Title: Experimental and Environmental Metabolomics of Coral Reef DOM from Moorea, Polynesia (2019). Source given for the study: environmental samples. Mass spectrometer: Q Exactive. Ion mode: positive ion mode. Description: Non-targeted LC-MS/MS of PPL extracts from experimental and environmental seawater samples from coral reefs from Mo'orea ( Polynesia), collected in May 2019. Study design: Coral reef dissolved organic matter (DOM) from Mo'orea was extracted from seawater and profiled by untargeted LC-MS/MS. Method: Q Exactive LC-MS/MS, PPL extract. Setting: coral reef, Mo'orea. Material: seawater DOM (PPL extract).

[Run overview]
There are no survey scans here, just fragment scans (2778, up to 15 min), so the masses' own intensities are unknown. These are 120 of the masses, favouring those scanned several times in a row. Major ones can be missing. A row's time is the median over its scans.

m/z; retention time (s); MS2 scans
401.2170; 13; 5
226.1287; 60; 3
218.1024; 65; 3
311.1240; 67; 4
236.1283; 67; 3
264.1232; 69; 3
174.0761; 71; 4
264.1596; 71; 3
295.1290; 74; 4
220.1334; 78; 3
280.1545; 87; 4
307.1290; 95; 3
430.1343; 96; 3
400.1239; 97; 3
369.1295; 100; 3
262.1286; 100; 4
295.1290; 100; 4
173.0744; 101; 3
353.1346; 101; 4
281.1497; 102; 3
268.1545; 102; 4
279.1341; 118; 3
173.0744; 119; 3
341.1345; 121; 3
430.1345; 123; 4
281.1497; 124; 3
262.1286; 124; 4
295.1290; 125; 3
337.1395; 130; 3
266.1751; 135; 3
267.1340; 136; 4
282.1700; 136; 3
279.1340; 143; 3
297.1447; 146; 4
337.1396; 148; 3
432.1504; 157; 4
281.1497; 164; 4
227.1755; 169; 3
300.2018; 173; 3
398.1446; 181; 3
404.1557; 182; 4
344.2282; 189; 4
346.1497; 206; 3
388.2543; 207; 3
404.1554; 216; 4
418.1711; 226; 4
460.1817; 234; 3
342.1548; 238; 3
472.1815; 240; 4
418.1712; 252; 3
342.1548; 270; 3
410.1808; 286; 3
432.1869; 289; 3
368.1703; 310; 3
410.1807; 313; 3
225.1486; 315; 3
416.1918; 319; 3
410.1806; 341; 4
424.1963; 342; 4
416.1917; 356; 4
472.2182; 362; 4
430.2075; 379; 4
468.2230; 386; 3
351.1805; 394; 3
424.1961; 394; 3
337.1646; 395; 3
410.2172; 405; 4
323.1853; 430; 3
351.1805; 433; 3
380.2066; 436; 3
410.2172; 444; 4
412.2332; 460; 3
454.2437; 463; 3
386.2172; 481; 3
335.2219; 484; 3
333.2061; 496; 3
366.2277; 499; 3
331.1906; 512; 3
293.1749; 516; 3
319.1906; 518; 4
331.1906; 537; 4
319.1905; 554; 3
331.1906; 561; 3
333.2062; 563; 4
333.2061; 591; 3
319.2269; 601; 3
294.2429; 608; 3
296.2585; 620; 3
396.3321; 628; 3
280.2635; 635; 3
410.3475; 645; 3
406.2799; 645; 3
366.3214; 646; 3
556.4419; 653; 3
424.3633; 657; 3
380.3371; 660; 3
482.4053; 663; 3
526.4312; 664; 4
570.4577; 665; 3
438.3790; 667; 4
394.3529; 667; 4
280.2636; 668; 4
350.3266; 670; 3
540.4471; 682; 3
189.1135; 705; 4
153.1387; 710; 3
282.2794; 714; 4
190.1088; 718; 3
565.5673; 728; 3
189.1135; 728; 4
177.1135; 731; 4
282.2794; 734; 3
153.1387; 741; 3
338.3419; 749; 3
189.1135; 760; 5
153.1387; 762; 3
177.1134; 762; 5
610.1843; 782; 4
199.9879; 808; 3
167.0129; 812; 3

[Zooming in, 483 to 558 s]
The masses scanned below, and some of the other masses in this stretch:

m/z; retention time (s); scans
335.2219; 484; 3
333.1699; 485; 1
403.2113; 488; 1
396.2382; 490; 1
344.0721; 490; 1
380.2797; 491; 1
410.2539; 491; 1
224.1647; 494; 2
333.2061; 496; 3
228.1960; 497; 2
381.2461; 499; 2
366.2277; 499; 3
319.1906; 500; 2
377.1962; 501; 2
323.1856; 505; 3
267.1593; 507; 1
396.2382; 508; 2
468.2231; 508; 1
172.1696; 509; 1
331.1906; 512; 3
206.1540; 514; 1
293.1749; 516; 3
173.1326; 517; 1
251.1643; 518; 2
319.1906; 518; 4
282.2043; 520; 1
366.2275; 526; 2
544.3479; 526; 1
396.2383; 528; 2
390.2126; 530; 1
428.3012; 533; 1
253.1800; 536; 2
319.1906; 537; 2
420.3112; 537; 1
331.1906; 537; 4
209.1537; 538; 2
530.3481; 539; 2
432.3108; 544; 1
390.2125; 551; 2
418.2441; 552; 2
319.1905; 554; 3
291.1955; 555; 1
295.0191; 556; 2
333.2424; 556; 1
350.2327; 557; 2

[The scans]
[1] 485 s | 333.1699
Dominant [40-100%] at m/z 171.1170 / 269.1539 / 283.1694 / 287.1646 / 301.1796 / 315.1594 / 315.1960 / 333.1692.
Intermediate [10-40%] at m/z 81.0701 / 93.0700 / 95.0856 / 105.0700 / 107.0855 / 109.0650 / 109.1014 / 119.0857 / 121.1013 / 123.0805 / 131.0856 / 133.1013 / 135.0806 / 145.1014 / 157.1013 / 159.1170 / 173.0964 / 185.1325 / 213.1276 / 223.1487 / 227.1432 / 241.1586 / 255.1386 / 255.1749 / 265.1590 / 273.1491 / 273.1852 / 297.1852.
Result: The ion is C19H25O5+.
Assigned peaks: m/z 81.0701 C6H9+ | m/z 93.0700 C7H9+ | m/z 95.0856 C7H11+ | m/z 105.0700 C8H9+ | m/z 107.0855 C8H11+ | m/z 109.0650 C7H9O+ | m/z 109.1014 C8H13+ | m/z 119.0857 C9H11+ | m/z 121.1013 C9H13+ | m/z 123.0805 C8H11O+ | m/z 131.0856 C10H11+ | m/z 135.0806 C9H11O+ | m/z 157.1013 C12H13+ | m/z 159.1170 C12H15+ | m/z 171.1170 C13H15+ | m/z 173.0964 C12H13O+ | m/z 185.1325 C14H17+ | m/z 213.1276 C15H17O+ | m/z 223.1487 C17H19+ | m/z 227.1432 C16H19O+ | m/z 241.1586 C17H21O+ loss of C2H4O4 | m/z 255.1386 C17H19O2+ loss of C2H6O3 | m/z 255.1749 C18H23O+ loss of CH2O4 | m/z 269.1539 C18H21O2+ loss of CH2O2 + H2O | m/z 273.1491 C17H21O3+ loss of C2H4O2 | m/z 287.1646 C18H23O3+ loss of CH2O2 | m/z 315.1594 C19H23O4+ loss of H2O | m/z 333.1692 precursor

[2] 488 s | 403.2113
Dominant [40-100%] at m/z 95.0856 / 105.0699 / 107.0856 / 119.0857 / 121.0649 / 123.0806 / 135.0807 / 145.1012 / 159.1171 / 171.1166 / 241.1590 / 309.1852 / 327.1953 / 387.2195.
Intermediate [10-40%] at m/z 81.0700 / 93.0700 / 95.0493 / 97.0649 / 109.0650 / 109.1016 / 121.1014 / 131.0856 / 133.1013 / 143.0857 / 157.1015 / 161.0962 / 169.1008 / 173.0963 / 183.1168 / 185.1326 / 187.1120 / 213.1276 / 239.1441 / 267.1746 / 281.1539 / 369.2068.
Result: Likely formula C23H30O6 ([M+H]+, ion C23H31O6+).
Assigned peaks: m/z 81.0700 C6H9+ | m/z 93.0700 C7H9+ | m/z 95.0493 C6H7O+ | m/z 95.0856 C7H11+ | m/z 97.0649 C6H9O+ | m/z 105.0699 C8H9+ | m/z 107.0856 C8H11+ | m/z 109.0650 C7H9O+ | m/z 109.1016 C8H13+ | m/z 119.0857 C9H11+ | m/z 121.0649 C8H9O+ | m/z 121.1014 C9H13+ | m/z 123.0806 C8H11O+ | m/z 131.0856 C10H11+ | m/z 135.0807 C9H11O+ | m/z 143.0857 C11H11+ | m/z 157.1015 C12H13+ | m/z 159.1171 C12H15+ | m/z 161.0962 C11H13O+ | m/z 169.1008 C13H13+ | m/z 171.1166 C13H15+ | m/z 173.0963 C12H13O+ | m/z 183.1168 C14H15+ | m/z 185.1326 C14H17+ | m/z 187.1120 C13H15O+ | m/z 213.1276 C15H17O+ | m/z 239.1441 C17H19O+ | m/z 241.1590 C17H21O+ | m/z 267.1746 C19H23O+ | m/z 281.1539 C19H21O2+ | m/z 309.1852 C21H25O2+ loss of C2H6O4 | m/z 327.1953 C21H27O3+ loss of C2H4O3

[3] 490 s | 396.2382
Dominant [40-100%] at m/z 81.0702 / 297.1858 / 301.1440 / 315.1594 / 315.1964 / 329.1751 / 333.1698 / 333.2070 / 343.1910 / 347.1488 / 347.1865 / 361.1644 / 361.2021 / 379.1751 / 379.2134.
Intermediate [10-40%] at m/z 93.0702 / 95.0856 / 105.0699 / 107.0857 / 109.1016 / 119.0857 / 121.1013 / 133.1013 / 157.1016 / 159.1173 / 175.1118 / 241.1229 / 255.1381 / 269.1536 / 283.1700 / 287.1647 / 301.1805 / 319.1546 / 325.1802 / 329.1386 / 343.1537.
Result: Likely formula C21H30O6 ([M+NH4]+, ion C21H34NO6+).
Assigned peaks: m/z 81.0702 C6H9+ | m/z 93.0702 C7H9+ | m/z 95.0856 C7H11+ | m/z 105.0699 C8H9+ | m/z 107.0857 C8H11+ | m/z 109.1016 C8H13+ | m/z 119.0857 C9H11+ | m/z 121.1013 C9H13+ | m/z 157.1016 C12H13+ | m/z 159.1173 C12H15+ | m/z 175.1118 C12H15O+ | m/z 269.1536 C18H21O2+ | m/z 283.1700 C19H23O2+ | m/z 287.1647 C18H23O3+ | m/z 297.1858 C20H25O2+ | m/z 301.1440 C18H21O4+ | m/z 301.1805 C19H25O3+ | m/z 315.1594 C19H23O4+ | m/z 315.1964 C20H27O3+ | m/z 319.1546 C18H23O5+ | m/z 325.1802 C21H25O3+ | m/z 329.1751 C20H25O4+ | m/z 333.1698 C19H25O5+ | m/z 333.2070 C20H29O4+ loss of CH5NO2 | m/z 343.1910 C21H27O4+ loss of 2 H2O + NH3 | m/z 347.1865 C20H27O5+ | m/z 361.2021 C21H29O5+ loss of H2O + NH3

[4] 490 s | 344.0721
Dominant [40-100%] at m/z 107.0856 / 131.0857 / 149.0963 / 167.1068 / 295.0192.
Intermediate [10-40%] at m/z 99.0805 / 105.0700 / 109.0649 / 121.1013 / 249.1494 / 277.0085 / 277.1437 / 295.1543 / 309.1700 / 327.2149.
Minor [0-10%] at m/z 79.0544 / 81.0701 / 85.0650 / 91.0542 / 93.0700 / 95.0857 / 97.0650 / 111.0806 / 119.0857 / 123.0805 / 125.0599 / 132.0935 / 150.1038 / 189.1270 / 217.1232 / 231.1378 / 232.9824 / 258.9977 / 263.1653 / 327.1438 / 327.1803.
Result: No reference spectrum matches. Tentative formulas, best first: C15H19ClNO4S+, score 0.09. Fragments with one fitting formula: 131.0857 C10H11+, 125.0599 C7H9O2+, 123.0805 C8H11O+, 121.1013 C9H13+, 119.0857 C9H11+, 109.0649 C7H9O+, 107.0856 C8H11+, 105.0700 C8H9+, 99.0805 C6H11O+, 97.0650 C6H9O+, 95.0857 C7H11+, 93.0700 C7H9+, 91.0542 C7H7+, 85.0650 C5H9O+, 81.0701 C6H9+, 79.0544 C6H7+.

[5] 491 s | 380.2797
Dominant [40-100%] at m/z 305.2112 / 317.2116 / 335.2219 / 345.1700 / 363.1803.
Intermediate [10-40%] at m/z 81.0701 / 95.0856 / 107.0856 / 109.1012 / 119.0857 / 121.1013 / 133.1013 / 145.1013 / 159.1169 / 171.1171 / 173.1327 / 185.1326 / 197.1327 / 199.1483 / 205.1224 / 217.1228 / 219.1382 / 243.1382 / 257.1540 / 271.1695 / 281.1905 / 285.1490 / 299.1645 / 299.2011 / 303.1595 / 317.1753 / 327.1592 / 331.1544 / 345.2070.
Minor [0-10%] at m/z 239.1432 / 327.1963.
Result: Likely formula C22H34O4 ([M+NH4]+, ion C22H38NO4+).
Assigned peaks: m/z 81.0701 C6H9+ | m/z 95.0856 C7H11+ | m/z 107.0856 C8H11+ | m/z 109.1012 C8H13+ | m/z 119.0857 C9H11+ | m/z 121.1013 C9H13+ | m/z 159.1169 C12H15+ | m/z 171.1171 C13H15+ | m/z 173.1327 C13H17+ | m/z 185.1326 C14H17+ | m/z 197.1327 C15H17+ | m/z 199.1483 C15H19+ | m/z 205.1224 C13H17O2+ | m/z 219.1382 C14H19O2+ | m/z 281.1905 C20H25O+ | m/z 299.2011 C20H27O2+ | m/z 305.2112 C19H29O3+ loss of C3H9NO | m/z 317.2116 C20H29O3+ | m/z 335.2219 C20H31O4+ loss of C2H7N

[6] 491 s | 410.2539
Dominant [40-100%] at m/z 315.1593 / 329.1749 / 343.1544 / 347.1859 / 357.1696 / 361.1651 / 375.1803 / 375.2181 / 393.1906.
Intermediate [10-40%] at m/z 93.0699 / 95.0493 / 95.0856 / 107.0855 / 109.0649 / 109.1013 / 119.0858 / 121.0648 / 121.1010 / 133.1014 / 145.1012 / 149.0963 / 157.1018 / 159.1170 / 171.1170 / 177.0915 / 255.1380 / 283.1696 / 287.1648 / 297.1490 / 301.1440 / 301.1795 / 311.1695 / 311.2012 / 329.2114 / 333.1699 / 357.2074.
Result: Likely formula C22H32O6 ([M+NH4]+, ion C22H36NO6+).
Assigned peaks: m/z 93.0699 C7H9+ | m/z 95.0493 C6H7O+ | m/z 95.0856 C7H11+ | m/z 107.0855 C8H11+ | m/z 109.0649 C7H9O+ | m/z 109.1013 C8H13+ | m/z 119.0858 C9H11+ | m/z 121.0648 C8H9O+ | m/z 121.1010 C9H13+ | m/z 149.0963 C10H13O+ | m/z 157.1018 C12H13+ | m/z 159.1170 C12H15+ | m/z 171.1170 C13H15+ | m/z 177.0915 C11H13O2+ | m/z 283.1696 C19H23O2+ | m/z 297.1490 C19H21O3+ | m/z 301.1795 C19H25O3+ | m/z 311.2012 C21H27O2+ | m/z 315.1593 C19H23O4+ | m/z 329.1749 C20H25O4+ | m/z 329.2114 C21H29O3+ | m/z 333.1699 C19H25O5+ | m/z 347.1859 C20H27O5+ | m/z 357.2074 C22H29O4+ loss of 2 H2O + NH3 | m/z 375.2181 C22H31O5+ loss of H2O + NH3

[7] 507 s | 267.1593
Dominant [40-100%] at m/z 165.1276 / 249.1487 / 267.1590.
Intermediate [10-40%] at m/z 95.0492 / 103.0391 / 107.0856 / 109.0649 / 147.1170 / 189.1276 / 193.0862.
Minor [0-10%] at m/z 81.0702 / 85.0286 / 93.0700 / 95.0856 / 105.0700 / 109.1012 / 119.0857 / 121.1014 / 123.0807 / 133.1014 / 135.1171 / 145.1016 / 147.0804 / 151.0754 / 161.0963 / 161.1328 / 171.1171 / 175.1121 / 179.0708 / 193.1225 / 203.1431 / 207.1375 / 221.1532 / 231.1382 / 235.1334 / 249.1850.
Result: The ion is C15H23O4+.
Assigned peaks: m/z 81.0702 C6H9+ | m/z 85.0286 C4H5O2+ | m/z 93.0700 C7H9+ | m/z 95.0492 C6H7O+ | m/z 95.0856 C7H11+ | m/z 103.0391 C4H7O3+ | m/z 105.0700 C8H9+ | m/z 107.0856 C8H11+ | m/z 109.0649 C7H9O+ | m/z 109.1012 C8H13+ | m/z 119.0857 C9H11+ | m/z 121.1014 C9H13+ | m/z 123.0807 C8H11O+ | m/z 135.1171 C10H15+ | m/z 147.0804 C10H11O+ | m/z 147.1170 C11H15+ | m/z 151.0754 C9H11O2+ | m/z 161.0963 C11H13O+ | m/z 161.1328 C12H17+ | m/z 165.1276 C11H17O+ | m/z 171.1171 C13H15+ | m/z 175.1121 C12H15O+ loss of C3H8O3 | m/z 179.0708 C10H11O3+ loss of C5H12O | m/z 189.1276 C13H17O+ loss of C2H6O3 | m/z 193.0862 C11H13O3+ loss of C4H10O | m/z 193.1225 C12H17O2+ loss of C3H6O2 | m/z 203.1431 C14H19O+ loss of CH2O2 + H2O | m/z 207.1375 C13H19O2+ loss of C2H4O2 | m/z 221.1532 C14H21O2+ loss of CH2O2 | m/z 231.1382 C15H19O2+ loss of 2 H2O | m/z 235.1334 C14H19O3+ loss of CH4O | m/z 249.1487 C15H21O3+ loss of H2O | m/z 267.1590 precursor

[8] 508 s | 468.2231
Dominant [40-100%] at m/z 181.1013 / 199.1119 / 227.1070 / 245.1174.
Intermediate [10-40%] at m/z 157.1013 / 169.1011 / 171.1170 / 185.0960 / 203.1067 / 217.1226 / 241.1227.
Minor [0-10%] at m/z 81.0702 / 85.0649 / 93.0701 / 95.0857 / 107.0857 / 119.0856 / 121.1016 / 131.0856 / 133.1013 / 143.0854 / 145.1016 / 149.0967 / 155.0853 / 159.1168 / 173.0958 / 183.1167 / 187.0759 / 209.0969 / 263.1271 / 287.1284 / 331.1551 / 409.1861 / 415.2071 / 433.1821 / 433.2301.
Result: Likely formula C23H30O9 ([M+NH4]+, ion C23H34NO9+). Likely class: Prenol lipids.
Assigned peaks: m/z 81.0702 C6H9+ | m/z 85.0649 C5H9O+ | m/z 93.0701 C7H9+ | m/z 95.0857 C7H11+ | m/z 107.0857 C8H11+ | m/z 119.0856 C9H11+ | m/z 121.1016 C9H13+ | m/z 131.0856 C10H11+ | m/z 143.0854 C11H11+ | m/z 149.0967 C10H13O+ | m/z 155.0853 C12H11+ | m/z 157.1013 C12H13+ | m/z 159.1168 C12H15+ | m/z 169.1011 C13H13+ | m/z 171.1170 C13H15+ | m/z 173.0958 C12H13O+ | m/z 181.1013 C14H13+ | m/z 183.1167 C14H15+ | m/z 185.0960 C13H13O+ | m/z 187.0759 C12H11O2+ | m/z 199.1119 C14H15O+ | m/z 203.1067 C13H15O2+ | m/z 209.0969 C15H13O+ | m/z 217.1226 C14H17O2+ | m/z 227.1070 C15H15O2+ | m/z 241.1227 C16H17O2+ | m/z 245.1174 C15H17O3+ | m/z 263.1271 C15H19O4+ | m/z 287.1284 C17H19O4+ | m/z 331.1551 C19H23O5+ | m/z 409.1861 C21H29O8+ loss of C2H5NO

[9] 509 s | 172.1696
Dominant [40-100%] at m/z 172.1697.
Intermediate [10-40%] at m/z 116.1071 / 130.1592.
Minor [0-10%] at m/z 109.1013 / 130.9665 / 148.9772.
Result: Likely formula C10H21NO ([M+H]+, ion C10H22NO+). Likely class: Carboxylic acids and derivatives.
Candidates for C10H21NO [M+H]+, with the chance of each: N,N-Dibutylacetamide, CCCCN(CCCC)C(C)=O, p=0.17 | not listed, p=0.83
Assigned peaks: m/z 109.1013 C8H13+ | m/z 116.1071 C6H14NO+ loss of C4H8 | m/z 130.1592 C8H20N+ loss of C2H2O | m/z 172.1697 precursor

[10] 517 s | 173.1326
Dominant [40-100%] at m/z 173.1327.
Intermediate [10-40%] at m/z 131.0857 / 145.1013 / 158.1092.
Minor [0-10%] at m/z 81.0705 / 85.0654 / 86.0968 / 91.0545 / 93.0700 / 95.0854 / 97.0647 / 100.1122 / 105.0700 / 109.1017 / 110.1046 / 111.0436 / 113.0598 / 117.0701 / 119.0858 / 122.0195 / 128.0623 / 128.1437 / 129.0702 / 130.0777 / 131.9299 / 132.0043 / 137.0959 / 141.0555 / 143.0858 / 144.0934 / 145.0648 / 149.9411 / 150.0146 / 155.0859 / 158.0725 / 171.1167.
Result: The ion is C13H17+.
Assigned peaks: m/z 81.0705 C6H9+ loss of C7H8 | m/z 91.0545 C7H7+ loss of C6H10 | m/z 93.0700 C7H9+ loss of C6H8 | m/z 95.0854 C7H11+ loss of C6H6 | m/z 105.0700 C8H9+ loss of C5H8 | m/z 117.0701 C9H9+ loss of C4H8 | m/z 119.0858 C9H11+ loss of C4H6 | m/z 129.0702 C10H9+ loss of C3H8 | m/z 131.0857 C10H11+ loss of C3H6 | m/z 143.0858 C11H11+ loss of C2H6 | m/z 144.0934 C11H12+• | m/z 158.1092 C12H14+• | m/z 173.1327 precursor

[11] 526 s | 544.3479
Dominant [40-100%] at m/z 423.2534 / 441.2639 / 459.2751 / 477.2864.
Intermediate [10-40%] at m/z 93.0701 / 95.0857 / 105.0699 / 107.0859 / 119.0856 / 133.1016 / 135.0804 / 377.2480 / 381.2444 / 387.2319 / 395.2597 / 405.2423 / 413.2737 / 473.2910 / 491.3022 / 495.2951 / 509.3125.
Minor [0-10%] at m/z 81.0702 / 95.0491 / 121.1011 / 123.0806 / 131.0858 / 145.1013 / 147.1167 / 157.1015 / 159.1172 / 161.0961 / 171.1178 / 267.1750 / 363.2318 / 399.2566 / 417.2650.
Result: Likely formula C28H46O9 ([M+NH4]+, ion C28H50NO9+).
Assigned peaks: m/z 81.0702 C6H9+ | m/z 93.0701 C7H9+ | m/z 95.0491 C6H7O+ | m/z 95.0857 C7H11+ | m/z 105.0699 C8H9+ | m/z 107.0859 C8H11+ | m/z 119.0856 C9H11+ | m/z 121.1011 C9H13+ | m/z 123.0806 C8H11O+ | m/z 131.0858 C10H11+ | m/z 135.0804 C9H11O+ | m/z 147.1167 C11H15+ | m/z 157.1015 C12H13+ | m/z 159.1172 C12H15+ | m/z 161.0961 C11H13O+ | m/z 171.1178 C13H15+ | m/z 267.1750 C19H23O+ | m/z 395.2597 C26H35O3+ | m/z 413.2737 C19H41O9+ | m/z 417.2650 C25H37O5+ | m/z 441.2639 C27H37O5+ | m/z 459.2751 C27H39O6+ | m/z 473.2910 C28H41O6+ | m/z 477.2864 C27H41O7+ | m/z 491.3022 C28H43O7+ loss of 2 H2O + NH3 | m/z 495.2951 C27H43O8+ | m/z 509.3125 C28H45O8+ loss of H2O + NH3

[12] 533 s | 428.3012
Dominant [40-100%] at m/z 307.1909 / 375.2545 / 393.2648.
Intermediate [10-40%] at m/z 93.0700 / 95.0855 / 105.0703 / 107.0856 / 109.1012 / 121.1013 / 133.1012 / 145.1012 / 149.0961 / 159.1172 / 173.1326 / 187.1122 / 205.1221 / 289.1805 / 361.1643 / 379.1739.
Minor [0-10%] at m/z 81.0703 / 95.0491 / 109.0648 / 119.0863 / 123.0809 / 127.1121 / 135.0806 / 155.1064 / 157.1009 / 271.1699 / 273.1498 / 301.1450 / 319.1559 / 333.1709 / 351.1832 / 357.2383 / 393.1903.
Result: Likely formula C23H38O6 ([M+NH4]+, ion C23H42NO6+).
Assigned peaks: m/z 81.0703 C6H9+ | m/z 93.0700 C7H9+ | m/z 95.0491 C6H7O+ | m/z 95.0855 C7H11+ | m/z 105.0703 C8H9+ | m/z 107.0856 C8H11+ | m/z 109.0648 C7H9O+ | m/z 109.1012 C8H13+ | m/z 119.0863 C9H11+ | m/z 121.1013 C9H13+ | m/z 123.0809 C8H11O+ | m/z 127.1121 C8H15O+ | m/z 135.0806 C9H11O+ | m/z 149.0961 C10H13O+ | m/z 155.1064 C9H15O2+ | m/z 157.1009 C12H13+ | m/z 159.1172 C12H15+ | m/z 173.1326 C13H17+ | m/z 187.1122 C13H15O+ | m/z 205.1221 C13H17O2+ | m/z 375.2545 C23H35O4+ loss of 2 H2O + NH3 | m/z 393.2648 C23H37O5+ loss of H2O + NH3

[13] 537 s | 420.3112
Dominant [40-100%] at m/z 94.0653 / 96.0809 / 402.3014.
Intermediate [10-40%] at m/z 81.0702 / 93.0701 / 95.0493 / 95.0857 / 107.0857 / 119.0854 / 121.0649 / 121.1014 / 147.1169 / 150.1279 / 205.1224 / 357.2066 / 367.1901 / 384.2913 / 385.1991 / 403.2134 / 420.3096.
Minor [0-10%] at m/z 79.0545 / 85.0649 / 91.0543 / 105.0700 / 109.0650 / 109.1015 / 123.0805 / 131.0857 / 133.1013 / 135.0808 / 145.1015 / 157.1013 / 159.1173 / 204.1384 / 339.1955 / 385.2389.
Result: The ion is C25H42NO4+.
Assigned peaks: m/z 79.0545 C6H7+ | m/z 81.0702 C6H9+ | m/z 85.0649 C5H9O+ | m/z 91.0543 C7H7+ | m/z 93.0701 C7H9+ | m/z 94.0653 C6H8N+ | m/z 95.0493 C6H7O+ | m/z 95.0857 C7H11+ | m/z 96.0809 C6H10N+ | m/z 105.0700 C8H9+ | m/z 107.0857 C8H11+ | m/z 109.0650 C7H9O+ | m/z 109.1015 C8H13+ | m/z 119.0854 C9H11+ | m/z 121.0649 C8H9O+ | m/z 121.1014 C9H13+ | m/z 123.0805 C8H11O+ | m/z 131.0857 C10H11+ | m/z 135.0808 C9H11O+ | m/z 147.1169 C11H15+ | m/z 150.1279 C10H16N+ | m/z 157.1013 C12H13+ | m/z 159.1173 C12H15+ | m/z 204.1384 C13H18NO+ | m/z 205.1224 C13H17O2+ | m/z 384.2913 C25H38NO2+ loss of 2 H2O | m/z 402.3014 C25H40NO3+ loss of H2O | m/z 420.3096 precursor

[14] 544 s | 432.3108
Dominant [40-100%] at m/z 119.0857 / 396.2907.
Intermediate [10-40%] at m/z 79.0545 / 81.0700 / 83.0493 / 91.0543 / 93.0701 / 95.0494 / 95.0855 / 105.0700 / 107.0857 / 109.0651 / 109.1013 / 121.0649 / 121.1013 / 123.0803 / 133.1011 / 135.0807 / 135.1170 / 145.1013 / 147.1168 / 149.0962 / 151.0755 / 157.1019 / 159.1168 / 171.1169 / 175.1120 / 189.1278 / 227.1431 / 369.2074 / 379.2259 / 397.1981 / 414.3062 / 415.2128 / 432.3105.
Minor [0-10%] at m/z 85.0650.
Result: The ion is C26H42NO4+.
Assigned peaks: m/z 79.0545 C6H7+ | m/z 81.0700 C6H9+ | m/z 83.0493 C5H7O+ | m/z 85.0650 C5H9O+ | m/z 91.0543 C7H7+ | m/z 93.0701 C7H9+ | m/z 95.0494 C6H7O+ | m/z 95.0855 C7H11+ | m/z 105.0700 C8H9+ | m/z 107.0857 C8H11+ | m/z 109.0651 C7H9O+ | m/z 109.1013 C8H13+ | m/z 119.0857 C9H11+ | m/z 121.0649 C8H9O+ | m/z 121.1013 C9H13+ | m/z 123.0803 C8H11O+ | m/z 135.0807 C9H11O+ | m/z 135.1170 C10H15+ | m/z 147.1168 C11H15+ | m/z 149.0962 C10H13O+ | m/z 151.0755 C9H11O2+ | m/z 157.1019 C12H13+ | m/z 159.1168 C12H15+ | m/z 171.1169 C13H15+ | m/z 175.1120 C12H15O+ | m/z 189.1278 C13H17O+ | m/z 227.1431 C16H19O+ | m/z 396.2907 C26H38NO2+ loss of 2 H2O | m/z 432.3105 precursor

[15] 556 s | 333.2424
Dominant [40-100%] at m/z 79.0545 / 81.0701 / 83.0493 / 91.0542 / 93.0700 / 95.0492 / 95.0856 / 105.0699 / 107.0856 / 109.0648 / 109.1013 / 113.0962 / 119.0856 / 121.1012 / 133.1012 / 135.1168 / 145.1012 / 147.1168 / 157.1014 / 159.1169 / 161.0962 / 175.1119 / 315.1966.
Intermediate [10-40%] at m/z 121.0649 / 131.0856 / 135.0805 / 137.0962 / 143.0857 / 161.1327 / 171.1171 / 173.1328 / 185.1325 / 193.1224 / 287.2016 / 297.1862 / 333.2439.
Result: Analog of nandrolone (CC12CCC3C4=C(CCC3C1CCC2O)CC(=O)CC4); mass difference +58.0419, +C3H6O. Ion C21H33O3+, neutral C21H32O3. The formula is firmer than the structure.
Assigned peaks: m/z 79.0545 C6H7+ | m/z 81.0701 C6H9+ | m/z 83.0493 C5H7O+ | m/z 91.0542 C7H7+ | m/z 93.0700 C7H9+ | m/z 95.0856 C7H11+ | m/z 105.0699 C8H9+ | m/z 107.0856 C8H11+ | m/z 109.0648 C7H9O+ | m/z 109.1013 C8H13+ | m/z 113.0962 C7H13O+ | m/z 119.0856 C9H11+ | m/z 121.1012 C9H13+ | m/z 131.0856 C10H11+ | m/z 135.0805 C9H11O+ | m/z 135.1168 C10H15+ | m/z 137.0962 C9H13O+ | m/z 143.0857 C11H11+ | m/z 147.1168 C11H15+ | m/z 157.1014 C12H13+ | m/z 159.1169 C12H15+ | m/z 161.0962 C11H13O+ | m/z 161.1327 C12H17+ | m/z 171.1171 C13H15+ | m/z 175.1119 C12H15O+ | m/z 185.1325 C14H17+ | m/z 193.1224 C12H17O2+ | m/z 333.2439 precursor

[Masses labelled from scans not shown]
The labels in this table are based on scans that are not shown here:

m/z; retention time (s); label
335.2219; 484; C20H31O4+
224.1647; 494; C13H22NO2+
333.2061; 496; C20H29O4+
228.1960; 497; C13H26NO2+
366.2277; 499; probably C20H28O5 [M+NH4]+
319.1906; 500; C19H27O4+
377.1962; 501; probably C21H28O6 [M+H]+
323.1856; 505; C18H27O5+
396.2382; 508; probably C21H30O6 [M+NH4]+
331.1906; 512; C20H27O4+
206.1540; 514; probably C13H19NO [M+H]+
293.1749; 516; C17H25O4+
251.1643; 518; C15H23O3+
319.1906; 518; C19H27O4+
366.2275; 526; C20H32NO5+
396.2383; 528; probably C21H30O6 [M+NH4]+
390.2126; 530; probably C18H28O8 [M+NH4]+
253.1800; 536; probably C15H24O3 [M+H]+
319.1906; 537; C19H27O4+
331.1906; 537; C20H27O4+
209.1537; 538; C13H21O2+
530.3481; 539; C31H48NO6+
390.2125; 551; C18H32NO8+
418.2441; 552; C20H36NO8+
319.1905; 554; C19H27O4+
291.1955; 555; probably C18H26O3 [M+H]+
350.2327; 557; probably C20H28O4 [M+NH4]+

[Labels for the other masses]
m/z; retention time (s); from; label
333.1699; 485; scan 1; C19H25O5+
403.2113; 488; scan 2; probably C23H30O6 [M+H]+
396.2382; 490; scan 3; probably C21H30O6 [M+NH4]+
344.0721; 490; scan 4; unknown
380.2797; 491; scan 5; probably C22H34O4 [M+NH4]+
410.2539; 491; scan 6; probably C22H32O6 [M+NH4]+
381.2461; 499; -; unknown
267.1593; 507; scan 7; C15H23O4+
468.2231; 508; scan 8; probably C23H30O9 [M+NH4]+
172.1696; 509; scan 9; probably C10H21NO [M+H]+
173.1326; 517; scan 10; C13H17+
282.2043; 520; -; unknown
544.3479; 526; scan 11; probably C28H46O9 [M+NH4]+
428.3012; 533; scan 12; probably C23H38O6 [M+NH4]+
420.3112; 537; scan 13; C25H42NO4+
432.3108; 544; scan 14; C26H42NO4+
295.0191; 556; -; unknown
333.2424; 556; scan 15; C21H33O3+